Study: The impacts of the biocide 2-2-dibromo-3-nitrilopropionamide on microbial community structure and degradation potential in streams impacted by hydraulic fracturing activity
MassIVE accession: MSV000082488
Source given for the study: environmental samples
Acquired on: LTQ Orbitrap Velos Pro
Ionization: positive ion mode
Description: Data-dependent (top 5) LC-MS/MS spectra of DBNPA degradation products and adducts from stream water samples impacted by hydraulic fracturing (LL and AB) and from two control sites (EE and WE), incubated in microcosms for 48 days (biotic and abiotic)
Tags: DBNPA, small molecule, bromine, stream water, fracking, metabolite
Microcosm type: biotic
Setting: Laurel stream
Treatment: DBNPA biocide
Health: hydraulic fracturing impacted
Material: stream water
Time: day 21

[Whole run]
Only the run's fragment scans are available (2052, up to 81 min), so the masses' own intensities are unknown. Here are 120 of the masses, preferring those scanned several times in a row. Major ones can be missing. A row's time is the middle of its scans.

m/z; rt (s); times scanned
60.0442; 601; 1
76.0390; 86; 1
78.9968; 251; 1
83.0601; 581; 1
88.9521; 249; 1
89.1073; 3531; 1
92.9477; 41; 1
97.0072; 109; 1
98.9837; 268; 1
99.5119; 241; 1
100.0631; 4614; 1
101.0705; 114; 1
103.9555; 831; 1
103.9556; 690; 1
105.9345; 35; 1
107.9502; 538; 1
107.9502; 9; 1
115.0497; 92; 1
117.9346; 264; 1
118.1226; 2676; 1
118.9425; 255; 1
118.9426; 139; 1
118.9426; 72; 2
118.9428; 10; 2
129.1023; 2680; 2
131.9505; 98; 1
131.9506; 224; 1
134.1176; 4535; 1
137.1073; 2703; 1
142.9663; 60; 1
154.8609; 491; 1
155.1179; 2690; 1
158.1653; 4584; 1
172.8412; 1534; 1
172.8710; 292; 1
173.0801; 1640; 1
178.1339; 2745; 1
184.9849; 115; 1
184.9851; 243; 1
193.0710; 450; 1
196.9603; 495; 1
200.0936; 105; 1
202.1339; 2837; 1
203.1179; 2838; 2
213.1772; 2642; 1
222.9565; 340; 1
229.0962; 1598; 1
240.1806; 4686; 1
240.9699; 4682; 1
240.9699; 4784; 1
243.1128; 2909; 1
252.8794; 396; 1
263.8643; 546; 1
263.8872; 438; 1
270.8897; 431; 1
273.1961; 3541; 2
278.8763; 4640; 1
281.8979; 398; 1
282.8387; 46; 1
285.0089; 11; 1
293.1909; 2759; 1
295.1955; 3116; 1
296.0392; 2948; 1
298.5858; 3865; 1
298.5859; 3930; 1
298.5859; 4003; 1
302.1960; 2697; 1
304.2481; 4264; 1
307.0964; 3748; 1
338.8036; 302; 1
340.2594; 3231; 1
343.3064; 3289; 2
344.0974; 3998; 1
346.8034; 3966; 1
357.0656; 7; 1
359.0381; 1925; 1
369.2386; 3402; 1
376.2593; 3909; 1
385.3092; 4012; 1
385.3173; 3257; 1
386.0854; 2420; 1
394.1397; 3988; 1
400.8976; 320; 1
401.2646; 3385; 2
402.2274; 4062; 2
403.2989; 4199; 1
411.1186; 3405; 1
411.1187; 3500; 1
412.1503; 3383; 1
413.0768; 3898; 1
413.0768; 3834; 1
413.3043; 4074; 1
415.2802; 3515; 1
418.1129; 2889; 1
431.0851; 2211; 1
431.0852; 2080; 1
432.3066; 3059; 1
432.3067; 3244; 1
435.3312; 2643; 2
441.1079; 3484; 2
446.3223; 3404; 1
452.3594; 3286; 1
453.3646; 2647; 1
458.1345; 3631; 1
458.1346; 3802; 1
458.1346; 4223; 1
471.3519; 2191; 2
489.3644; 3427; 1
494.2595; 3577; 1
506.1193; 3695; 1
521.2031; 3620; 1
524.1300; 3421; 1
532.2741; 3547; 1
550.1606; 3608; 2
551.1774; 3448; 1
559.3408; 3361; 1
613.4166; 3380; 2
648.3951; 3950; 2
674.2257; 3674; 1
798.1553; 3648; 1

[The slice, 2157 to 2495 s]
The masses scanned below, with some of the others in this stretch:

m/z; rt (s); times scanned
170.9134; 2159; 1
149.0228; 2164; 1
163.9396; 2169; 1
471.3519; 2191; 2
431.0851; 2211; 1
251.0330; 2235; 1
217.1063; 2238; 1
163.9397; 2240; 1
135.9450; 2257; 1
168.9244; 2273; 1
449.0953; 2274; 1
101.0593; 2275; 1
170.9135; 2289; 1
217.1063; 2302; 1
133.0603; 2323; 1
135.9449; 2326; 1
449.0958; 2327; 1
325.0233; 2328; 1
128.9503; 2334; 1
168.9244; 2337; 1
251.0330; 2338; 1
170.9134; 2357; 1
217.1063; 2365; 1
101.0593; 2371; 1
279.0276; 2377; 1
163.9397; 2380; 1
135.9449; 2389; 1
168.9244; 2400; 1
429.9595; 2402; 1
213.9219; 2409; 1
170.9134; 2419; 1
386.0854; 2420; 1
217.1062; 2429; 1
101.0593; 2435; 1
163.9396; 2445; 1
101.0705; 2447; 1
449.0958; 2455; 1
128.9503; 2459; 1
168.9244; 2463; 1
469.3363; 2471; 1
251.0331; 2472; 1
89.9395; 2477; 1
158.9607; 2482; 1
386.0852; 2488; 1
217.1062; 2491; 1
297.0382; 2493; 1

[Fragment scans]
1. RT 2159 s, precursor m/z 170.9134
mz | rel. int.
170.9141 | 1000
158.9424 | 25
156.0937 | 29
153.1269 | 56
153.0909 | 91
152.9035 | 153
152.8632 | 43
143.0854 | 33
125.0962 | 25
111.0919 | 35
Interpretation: Neutral losses: H2O to 152.9035.

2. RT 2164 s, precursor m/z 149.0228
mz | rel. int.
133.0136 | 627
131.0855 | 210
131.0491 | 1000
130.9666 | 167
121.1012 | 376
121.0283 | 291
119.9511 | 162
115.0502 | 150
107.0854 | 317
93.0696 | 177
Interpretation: Ion formula probably C8H5O3+. This spectrum alone may not be enough to confirm it. Much of the strong signal is not assigned to this ion.

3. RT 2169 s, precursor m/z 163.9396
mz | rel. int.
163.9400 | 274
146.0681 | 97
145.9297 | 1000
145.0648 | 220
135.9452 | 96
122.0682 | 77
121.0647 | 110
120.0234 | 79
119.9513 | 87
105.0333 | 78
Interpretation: Probably not a sample metabolite as such: iron adduct ion, FeC2H4O5+. (p = 0.80)

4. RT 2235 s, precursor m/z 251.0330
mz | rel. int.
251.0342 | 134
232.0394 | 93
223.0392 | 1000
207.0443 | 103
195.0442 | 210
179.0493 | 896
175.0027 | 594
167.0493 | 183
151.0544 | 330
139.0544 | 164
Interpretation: C15H7O4+; most likely C15H6O4 as [M+H]+. No structure assigned. (p = 0.84).
Peak formulas, by exact mass:
  251.0342 C15H7O4+ (precursor)
  195.0442 C13H7O2+ (loss of C2O2)
  179.0493 C13H7O+ (loss of C2O3)
  167.0493 C12H7O+ (loss of C3O3)
  151.0544 C12H7+ (loss of C3O4)

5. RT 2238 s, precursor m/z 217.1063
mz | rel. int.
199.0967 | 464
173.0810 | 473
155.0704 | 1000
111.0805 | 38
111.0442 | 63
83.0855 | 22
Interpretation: Ion formula probably C10H17O5+. This spectrum alone may not be enough to confirm it. (p = 0.76).
Peak formulas, by exact mass:
  199.0967 C10H15O4+ (loss of H2O)
  173.0810 C8H13O4+ (loss of C2H4O)
  155.0704 C8H11O3+ (loss of C2H6O2)
  111.0442 C6H7O2+ (loss of C4H10O3)
Possible structures (probability):
  bis(2-hydroxyethyl) hexanedioate, O=C(CCCCC(=O)OCCO)OCCO as [M+H-H2O]+ (0.10)
  Lactone G (AA-DEG), O=C1CCCCC(=O)OCCOCCO1 as [M+H]+ (0.10)
  6-[2-(2-hydroxyethoxy)ethoxy]-6-oxohexanoic acid, O=C(O)CCCCC(=O)OCCOCCO as [M+H-H2O]+ (0.07)
  other (0.73)

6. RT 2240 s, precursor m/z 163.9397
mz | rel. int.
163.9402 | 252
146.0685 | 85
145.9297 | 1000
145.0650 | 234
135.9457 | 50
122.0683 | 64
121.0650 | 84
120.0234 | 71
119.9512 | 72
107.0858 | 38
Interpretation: Probably not a sample metabolite as such: iron adduct ion, FeC2H4O5+. (p = 0.80)

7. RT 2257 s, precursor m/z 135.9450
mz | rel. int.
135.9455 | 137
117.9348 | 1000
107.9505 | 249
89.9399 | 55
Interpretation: Reads as inorganic or metal-containing ion. (p = 0.80)

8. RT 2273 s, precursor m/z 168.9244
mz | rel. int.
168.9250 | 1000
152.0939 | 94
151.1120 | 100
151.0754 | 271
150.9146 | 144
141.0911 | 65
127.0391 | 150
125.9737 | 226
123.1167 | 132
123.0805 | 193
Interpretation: Neutral losses: H2O to 150.9146.

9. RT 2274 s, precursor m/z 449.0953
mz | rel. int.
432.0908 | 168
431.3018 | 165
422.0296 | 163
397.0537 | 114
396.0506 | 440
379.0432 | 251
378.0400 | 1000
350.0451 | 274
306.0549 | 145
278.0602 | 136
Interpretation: Level 4: C14H15F3N8O4S | [M+H]+.
Peak formulas, by exact mass:
  432.0908 C14H15F3N8O3S+•
  396.0506 C14H9F3N7O2S+ (loss of 2 H2O + NH3)
  378.0400 C14H7F3N7OS+

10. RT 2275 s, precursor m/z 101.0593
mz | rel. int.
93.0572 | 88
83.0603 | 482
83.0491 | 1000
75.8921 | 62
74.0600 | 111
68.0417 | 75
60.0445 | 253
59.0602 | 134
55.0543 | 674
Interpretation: Neutral losses: H2O to 83.0491, CH2O2 to 55.0543.

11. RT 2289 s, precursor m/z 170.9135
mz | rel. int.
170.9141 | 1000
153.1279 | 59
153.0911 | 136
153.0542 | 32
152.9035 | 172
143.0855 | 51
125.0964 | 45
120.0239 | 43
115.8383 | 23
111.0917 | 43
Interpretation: Neutral losses: H2O to 152.9035.

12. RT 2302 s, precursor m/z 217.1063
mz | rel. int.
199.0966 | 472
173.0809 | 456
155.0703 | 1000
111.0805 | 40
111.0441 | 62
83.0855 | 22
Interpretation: Ion formula probably C10H17O5+. This spectrum alone may not be enough to confirm it. (p = 0.78).
Peak formulas, by exact mass:
  199.0966 C10H15O4+ (loss of H2O)
  173.0809 C8H13O4+ (loss of C2H4O)
  155.0703 C8H11O3+ (loss of C2H6O2)
  111.0805 C7H11O+ (loss of C3H6O4)
  111.0441 C6H7O2+ (loss of C4H10O3)
Possible structures (probability):
  bis(2-hydroxyethyl) hexanedioate, O=C(CCCCC(=O)OCCO)OCCO as [M+H-H2O]+ (0.10)
  Lactone G (AA-DEG), O=C1CCCCC(=O)OCCOCCO1 as [M+H]+ (0.10)
  6-[2-(2-hydroxyethoxy)ethoxy]-6-oxohexanoic acid, O=C(O)CCCCC(=O)OCCOCCO as [M+H-H2O]+ (0.07)
  other (0.73)

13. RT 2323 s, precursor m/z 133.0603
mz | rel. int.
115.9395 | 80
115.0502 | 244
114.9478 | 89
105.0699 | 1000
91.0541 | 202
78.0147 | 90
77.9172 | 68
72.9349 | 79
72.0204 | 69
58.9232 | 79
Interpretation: Ion formula probably C4H9N2O3+. Much of the strong signal is not assigned to this ion.

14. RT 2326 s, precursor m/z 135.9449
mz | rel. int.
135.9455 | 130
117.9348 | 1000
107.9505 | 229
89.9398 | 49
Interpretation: Reads as inorganic or metal-containing ion. (p = 0.80)

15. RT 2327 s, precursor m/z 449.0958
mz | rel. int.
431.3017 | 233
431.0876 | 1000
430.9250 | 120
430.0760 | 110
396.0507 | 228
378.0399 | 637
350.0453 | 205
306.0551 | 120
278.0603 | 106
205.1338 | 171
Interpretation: Neutral losses: H2O to 431.0876. Formula candidates: C23H17N2O8+ 0.34.

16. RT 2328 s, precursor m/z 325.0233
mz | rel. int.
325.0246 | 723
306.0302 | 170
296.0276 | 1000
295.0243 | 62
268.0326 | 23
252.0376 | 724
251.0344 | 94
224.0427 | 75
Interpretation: Reads as metal adduct ion. (p = 0.61)

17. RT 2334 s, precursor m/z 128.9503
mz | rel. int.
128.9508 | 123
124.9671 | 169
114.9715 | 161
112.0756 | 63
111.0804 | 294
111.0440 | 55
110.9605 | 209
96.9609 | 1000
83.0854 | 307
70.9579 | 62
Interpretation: Reads as inorganic or metal-containing ion. (p = 0.80)

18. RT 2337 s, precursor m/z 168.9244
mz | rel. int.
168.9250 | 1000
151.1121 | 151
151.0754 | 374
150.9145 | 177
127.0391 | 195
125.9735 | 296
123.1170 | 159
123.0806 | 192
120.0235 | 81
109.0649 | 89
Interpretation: Neutral losses: H2O to 150.9145.

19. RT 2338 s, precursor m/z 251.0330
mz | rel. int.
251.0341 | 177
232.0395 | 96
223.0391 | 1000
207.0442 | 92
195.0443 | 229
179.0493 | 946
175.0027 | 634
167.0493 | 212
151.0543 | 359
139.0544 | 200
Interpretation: C15H7O4+; most likely C15H6O4 as [M+H]+. No structure assigned. (p = 0.84).
Peak formulas, by exact mass:
  251.0341 C15H7O4+ (precursor)
  195.0443 C13H7O2+ (loss of C2O2)
  179.0493 C13H7O+ (loss of C2O3)
  167.0493 C12H7O+ (loss of C3O3)
  151.0543 C12H7+ (loss of C3O4)

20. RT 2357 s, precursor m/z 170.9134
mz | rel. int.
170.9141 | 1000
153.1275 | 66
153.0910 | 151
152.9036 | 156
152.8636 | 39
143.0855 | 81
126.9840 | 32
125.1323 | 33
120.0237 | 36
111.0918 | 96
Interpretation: Neutral losses: H2O to 152.9036.

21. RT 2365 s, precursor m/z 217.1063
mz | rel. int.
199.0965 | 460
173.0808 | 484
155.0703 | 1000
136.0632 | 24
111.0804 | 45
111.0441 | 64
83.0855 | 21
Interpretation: Ion formula probably C10H17O5+. This spectrum alone may not be enough to confirm it. (p = 0.78).
Peak formulas, by exact mass:
  199.0965 C10H15O4+ (loss of H2O)
  173.0808 C8H13O4+ (loss of C2H4O)
  155.0703 C8H11O3+ (loss of C2H6O2)
  111.0804 C7H11O+ (loss of C3H6O4)
  111.0441 C6H7O2+ (loss of C4H10O3)
Possible structures (probability):
  bis(2-hydroxyethyl) hexanedioate, O=C(CCCCC(=O)OCCO)OCCO as [M+H-H2O]+ (0.10)
  Lactone G (AA-DEG), O=C1CCCCC(=O)OCCOCCO1 as [M+H]+ (0.10)
  6-[2-(2-hydroxyethoxy)ethoxy]-6-oxohexanoic acid, O=C(O)CCCCC(=O)OCCOCCO as [M+H-H2O]+ (0.07)
  other (0.73)

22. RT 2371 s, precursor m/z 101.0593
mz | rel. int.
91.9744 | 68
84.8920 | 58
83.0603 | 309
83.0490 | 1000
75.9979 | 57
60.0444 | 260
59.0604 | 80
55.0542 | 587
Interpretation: Ion formula probably C5H9O2+. This spectrum alone may not be enough to confirm it. (p = 0.69).
Peak formulas, by exact mass:
  83.0490 C5H7O+ (loss of H2O)
  55.0542 C4H7+ (loss of CH2O2)

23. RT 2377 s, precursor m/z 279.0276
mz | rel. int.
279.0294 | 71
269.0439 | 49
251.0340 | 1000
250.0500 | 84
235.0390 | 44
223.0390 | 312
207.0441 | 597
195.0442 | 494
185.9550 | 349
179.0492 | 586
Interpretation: C16H7O5+; most likely C16H6O5 as [M+H]+. No structure assigned. (p = 0.75).
Peak formulas, by exact mass:
  279.0294 C16H7O5+ (precursor)
  195.0442 C13H7O2+ (loss of C3O3)
  179.0492 C13H7O+ (loss of C3O4)
Possible structures for C16H6O5 [M+H]+ (probability):
  naphtho[3,2-e][2]benzofuran-1,3,6,11-tetrone, O=c1oc(=O)c2c1ccc1c(=O)c3ccccc3c(=O)c12 (0.05)
  naphtho[2,3-f][2]benzofuran-1,3,5,10-tetrone, O=c1oc(=O)c2cc3c(=O)c4ccccc4c(=O)c3cc12 (0.05)
  other (0.90)

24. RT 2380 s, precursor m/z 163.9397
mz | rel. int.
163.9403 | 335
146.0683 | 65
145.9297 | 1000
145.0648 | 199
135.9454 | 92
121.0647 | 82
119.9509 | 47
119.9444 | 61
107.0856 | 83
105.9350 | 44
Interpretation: Probably not a sample metabolite as such: iron adduct ion, FeC2H4O5+. (p = 0.80)

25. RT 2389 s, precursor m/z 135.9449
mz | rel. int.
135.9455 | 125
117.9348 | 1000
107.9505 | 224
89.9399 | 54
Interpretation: Reads as inorganic or metal-containing ion. (p = 0.80)

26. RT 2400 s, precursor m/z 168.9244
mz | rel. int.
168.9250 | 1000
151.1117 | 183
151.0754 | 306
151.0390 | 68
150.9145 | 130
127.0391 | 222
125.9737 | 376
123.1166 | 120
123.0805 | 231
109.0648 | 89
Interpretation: Neutral losses: H2O to 150.9145.

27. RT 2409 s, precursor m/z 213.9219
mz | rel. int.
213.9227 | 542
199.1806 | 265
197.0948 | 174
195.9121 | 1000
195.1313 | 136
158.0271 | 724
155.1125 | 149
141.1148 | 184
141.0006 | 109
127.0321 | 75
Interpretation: C5H3Cl3NO2+; most likely C5H2Cl3NO2 as [M+H]+. No structure assigned. Much of the strong signal is not assigned to this ion.

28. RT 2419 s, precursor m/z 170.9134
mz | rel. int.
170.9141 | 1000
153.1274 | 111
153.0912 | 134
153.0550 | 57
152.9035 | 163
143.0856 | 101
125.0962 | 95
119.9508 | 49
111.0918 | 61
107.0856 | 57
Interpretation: Neutral losses: H2O to 152.9035.

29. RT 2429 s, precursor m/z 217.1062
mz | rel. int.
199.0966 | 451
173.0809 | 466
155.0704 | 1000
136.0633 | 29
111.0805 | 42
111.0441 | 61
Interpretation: Ion formula probably C10H17O5+. This spectrum alone may not be enough to confirm it. (p = 0.77).
Peak formulas, by exact mass:
  199.0966 C10H15O4+ (loss of H2O)
  173.0809 C8H13O4+ (loss of C2H4O)
  155.0704 C8H11O3+ (loss of C2H6O2)
  111.0805 C7H11O+ (loss of C3H6O4)
  111.0441 C6H7O2+ (loss of C4H10O3)
Possible structures (probability):
  bis(2-hydroxyethyl) hexanedioate, O=C(CCCCC(=O)OCCO)OCCO as [M+H-H2O]+ (0.10)
  Lactone G (AA-DEG), O=C1CCCCC(=O)OCCOCCO1 as [M+H]+ (0.10)
  6-[2-(2-hydroxyethoxy)ethoxy]-6-oxohexanoic acid, O=C(O)CCCCC(=O)OCCOCCO as [M+H-H2O]+ (0.07)
  other (0.73)

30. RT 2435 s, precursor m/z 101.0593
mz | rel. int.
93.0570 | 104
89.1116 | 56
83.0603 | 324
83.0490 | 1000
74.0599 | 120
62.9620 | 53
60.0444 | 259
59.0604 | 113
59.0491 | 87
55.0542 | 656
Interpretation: Ion formula probably C5H9O2+. This spectrum alone may not be enough to confirm it. (p = 0.73).
Peak formulas, by exact mass:
  83.0490 C5H7O+ (loss of H2O)
  59.0491 C3H7O+ (loss of C2H2O)
  55.0542 C4H7+ (loss of CH2O2)

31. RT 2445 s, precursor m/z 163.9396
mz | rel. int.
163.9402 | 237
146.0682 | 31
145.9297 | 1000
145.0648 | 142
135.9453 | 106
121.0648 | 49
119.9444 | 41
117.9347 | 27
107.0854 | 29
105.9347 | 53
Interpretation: Reads as inorganic or metal-containing ion. (p = 0.80)

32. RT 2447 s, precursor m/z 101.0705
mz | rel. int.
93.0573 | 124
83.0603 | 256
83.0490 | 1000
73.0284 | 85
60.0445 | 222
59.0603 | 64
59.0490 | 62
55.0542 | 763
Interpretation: C4H9N2O+; most likely C4H8N2O as [M+H]+. No structure assigned.

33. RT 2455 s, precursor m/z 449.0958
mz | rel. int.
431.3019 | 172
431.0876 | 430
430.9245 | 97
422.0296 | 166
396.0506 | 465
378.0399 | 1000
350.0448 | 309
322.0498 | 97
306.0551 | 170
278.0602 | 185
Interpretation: Neutral losses: H2O to 431.0876. Formula candidates: C23H17N2O8+ 0.18.

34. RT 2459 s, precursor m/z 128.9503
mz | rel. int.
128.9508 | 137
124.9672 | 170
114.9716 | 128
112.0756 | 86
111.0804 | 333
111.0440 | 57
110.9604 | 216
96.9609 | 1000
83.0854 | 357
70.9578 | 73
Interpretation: C2H3Cl2O2+; most likely C2H2Cl2O2 as [M+H]+. No structure assigned.

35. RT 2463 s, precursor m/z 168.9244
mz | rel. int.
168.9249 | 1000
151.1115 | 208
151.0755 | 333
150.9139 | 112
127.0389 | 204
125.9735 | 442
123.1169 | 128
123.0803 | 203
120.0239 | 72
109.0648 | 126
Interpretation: Neutral losses: H2O to 150.9139.

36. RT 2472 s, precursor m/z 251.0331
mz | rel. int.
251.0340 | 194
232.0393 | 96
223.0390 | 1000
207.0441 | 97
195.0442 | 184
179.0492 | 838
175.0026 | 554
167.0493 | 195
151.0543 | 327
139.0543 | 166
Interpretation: C15H7O4+; most likely C15H6O4 as [M+H]+. No structure assigned. (p = 0.84).
Peak formulas, by exact mass:
  251.0340 C15H7O4+ (precursor)
  195.0442 C13H7O2+ (loss of C2O2)
  179.0492 C13H7O+ (loss of C2O3)
  167.0493 C12H7O+ (loss of C3O3)
  151.0543 C12H7+ (loss of C3O4)

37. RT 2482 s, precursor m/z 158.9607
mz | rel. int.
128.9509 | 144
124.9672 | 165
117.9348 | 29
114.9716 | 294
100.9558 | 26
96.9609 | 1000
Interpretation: Reads as inorganic or metal-containing ion. (p = 0.80)

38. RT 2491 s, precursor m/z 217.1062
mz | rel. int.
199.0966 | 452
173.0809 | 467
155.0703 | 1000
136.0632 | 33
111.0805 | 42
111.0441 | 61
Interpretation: Ion formula probably C10H17O5+. This spectrum alone may not be enough to confirm it. (p = 0.76).
Peak formulas, by exact mass:
  199.0966 C10H15O4+ (loss of H2O)
  173.0809 C8H13O4+ (loss of C2H4O)
  155.0703 C8H11O3+ (loss of C2H6O2)
  111.0805 C7H11O+ (loss of C3H6O4)
  111.0441 C6H7O2+ (loss of C4H10O3)
Possible structures (probability):
  bis(2-hydroxyethyl) hexanedioate, O=C(CCCCC(=O)OCCO)OCCO as [M+H-H2O]+ (0.10)
  Lactone G (AA-DEG), O=C1CCCCC(=O)OCCOCCO1 as [M+H]+ (0.10)
  6-[2-(2-hydroxyethoxy)ethoxy]-6-oxohexanoic acid, O=C(O)CCCCC(=O)OCCOCCO as [M+H-H2O]+ (0.07)
  other (0.73)

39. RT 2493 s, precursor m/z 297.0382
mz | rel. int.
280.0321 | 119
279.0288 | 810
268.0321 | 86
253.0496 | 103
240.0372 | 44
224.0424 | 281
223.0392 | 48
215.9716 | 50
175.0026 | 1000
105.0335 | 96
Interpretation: C16H9O6+; most likely C16H8O6 as [M+H]+. No structure assigned. (p = 0.84).
Peak formulas, by exact mass:
  253.0496 C15H9O4+ (loss of CO2)

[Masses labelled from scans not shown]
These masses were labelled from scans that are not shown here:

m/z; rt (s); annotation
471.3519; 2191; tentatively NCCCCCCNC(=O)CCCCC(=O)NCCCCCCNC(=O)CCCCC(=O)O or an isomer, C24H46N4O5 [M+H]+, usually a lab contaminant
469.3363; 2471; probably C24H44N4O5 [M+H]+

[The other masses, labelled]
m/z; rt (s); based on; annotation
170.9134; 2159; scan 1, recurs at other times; unassigned (perhaps background, or a peak's tail)
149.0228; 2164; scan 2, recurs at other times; tentatively C8H5O3+ (the spectrum may be mixed) (perhaps background, or a peak's tail)
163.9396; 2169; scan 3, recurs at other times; probably an iron adduct ion (perhaps background, or a peak's tail)
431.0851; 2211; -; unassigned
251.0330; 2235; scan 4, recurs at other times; probably C15H6O4 [M+H]+ (perhaps background, or a peak's tail)
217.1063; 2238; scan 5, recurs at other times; tentatively C10H17O5+ (perhaps background, or a peak's tail)
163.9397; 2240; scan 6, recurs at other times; probably an iron adduct ion (perhaps background, or a peak's tail)
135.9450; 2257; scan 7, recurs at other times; probably an inorganic or metal-containing ion (perhaps background, or a peak's tail)
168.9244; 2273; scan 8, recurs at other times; unassigned (perhaps background, or a peak's tail)
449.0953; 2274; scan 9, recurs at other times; probably C14H15F3N8O4S [M+H]+ (perhaps background, or a peak's tail)
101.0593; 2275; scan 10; unassigned
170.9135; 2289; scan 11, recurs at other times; unassigned (perhaps background, or a peak's tail)
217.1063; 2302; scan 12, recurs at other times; tentatively C10H17O5+ (perhaps background, or a peak's tail)
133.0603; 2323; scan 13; tentatively C4H9N2O3+ (the spectrum may be mixed)
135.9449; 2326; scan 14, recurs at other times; probably an inorganic or metal-containing ion (perhaps background, or a peak's tail)
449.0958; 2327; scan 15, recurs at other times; unassigned (perhaps background, or a peak's tail)
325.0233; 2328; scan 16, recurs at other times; probably a metal adduct ion (perhaps background, or a peak's tail)
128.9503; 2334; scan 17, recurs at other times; probably an inorganic or metal-containing ion (perhaps background, or a peak's tail)
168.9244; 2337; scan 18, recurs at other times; unassigned (perhaps background, or a peak's tail)
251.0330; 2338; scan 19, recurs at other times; probably C15H6O4 [M+H]+ (perhaps background, or a peak's tail)
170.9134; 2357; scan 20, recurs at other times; unassigned (perhaps background, or a peak's tail)
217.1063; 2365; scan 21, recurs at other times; tentatively C10H17O5+ (perhaps background, or a peak's tail)
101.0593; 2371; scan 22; tentatively C5H9O2+
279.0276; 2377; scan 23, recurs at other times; probably C16H6O5 [M+H]+ (perhaps background, or a peak's tail)
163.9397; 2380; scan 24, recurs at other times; probably an iron adduct ion (perhaps background, or a peak's tail)
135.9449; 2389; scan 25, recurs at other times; probably an inorganic or metal-containing ion (perhaps background, or a peak's tail)
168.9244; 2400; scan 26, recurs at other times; unassigned (perhaps background, or a peak's tail)
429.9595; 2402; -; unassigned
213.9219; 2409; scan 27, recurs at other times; probably C5H2Cl3NO2 [M+H]+ (the spectrum may be mixed) (perhaps background, or a peak's tail)
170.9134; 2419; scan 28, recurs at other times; unassigned (perhaps background, or a peak's tail)
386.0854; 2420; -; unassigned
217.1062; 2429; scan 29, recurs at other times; tentatively C10H17O5+ (perhaps background, or a peak's tail)
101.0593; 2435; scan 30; tentatively C5H9O2+
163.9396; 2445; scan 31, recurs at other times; probably an inorganic or metal-containing ion (perhaps background, or a peak's tail)
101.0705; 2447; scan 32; probably C4H8N2O [M+H]+
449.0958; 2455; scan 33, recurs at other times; unassigned (perhaps background, or a peak's tail)
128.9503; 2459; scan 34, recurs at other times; probably C2H2Cl2O2 [M+H]+ (perhaps background, or a peak's tail)
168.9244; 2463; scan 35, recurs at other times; unassigned (perhaps background, or a peak's tail)
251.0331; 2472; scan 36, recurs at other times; probably C15H6O4 [M+H]+ (perhaps background, or a peak's tail)
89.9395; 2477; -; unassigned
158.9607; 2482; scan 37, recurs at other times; probably an inorganic or metal-containing ion (perhaps background, or a peak's tail)
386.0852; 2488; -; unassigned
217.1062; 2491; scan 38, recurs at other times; tentatively C10H17O5+ (perhaps background, or a peak's tail)
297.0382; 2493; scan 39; probably C16H8O6 [M+H]+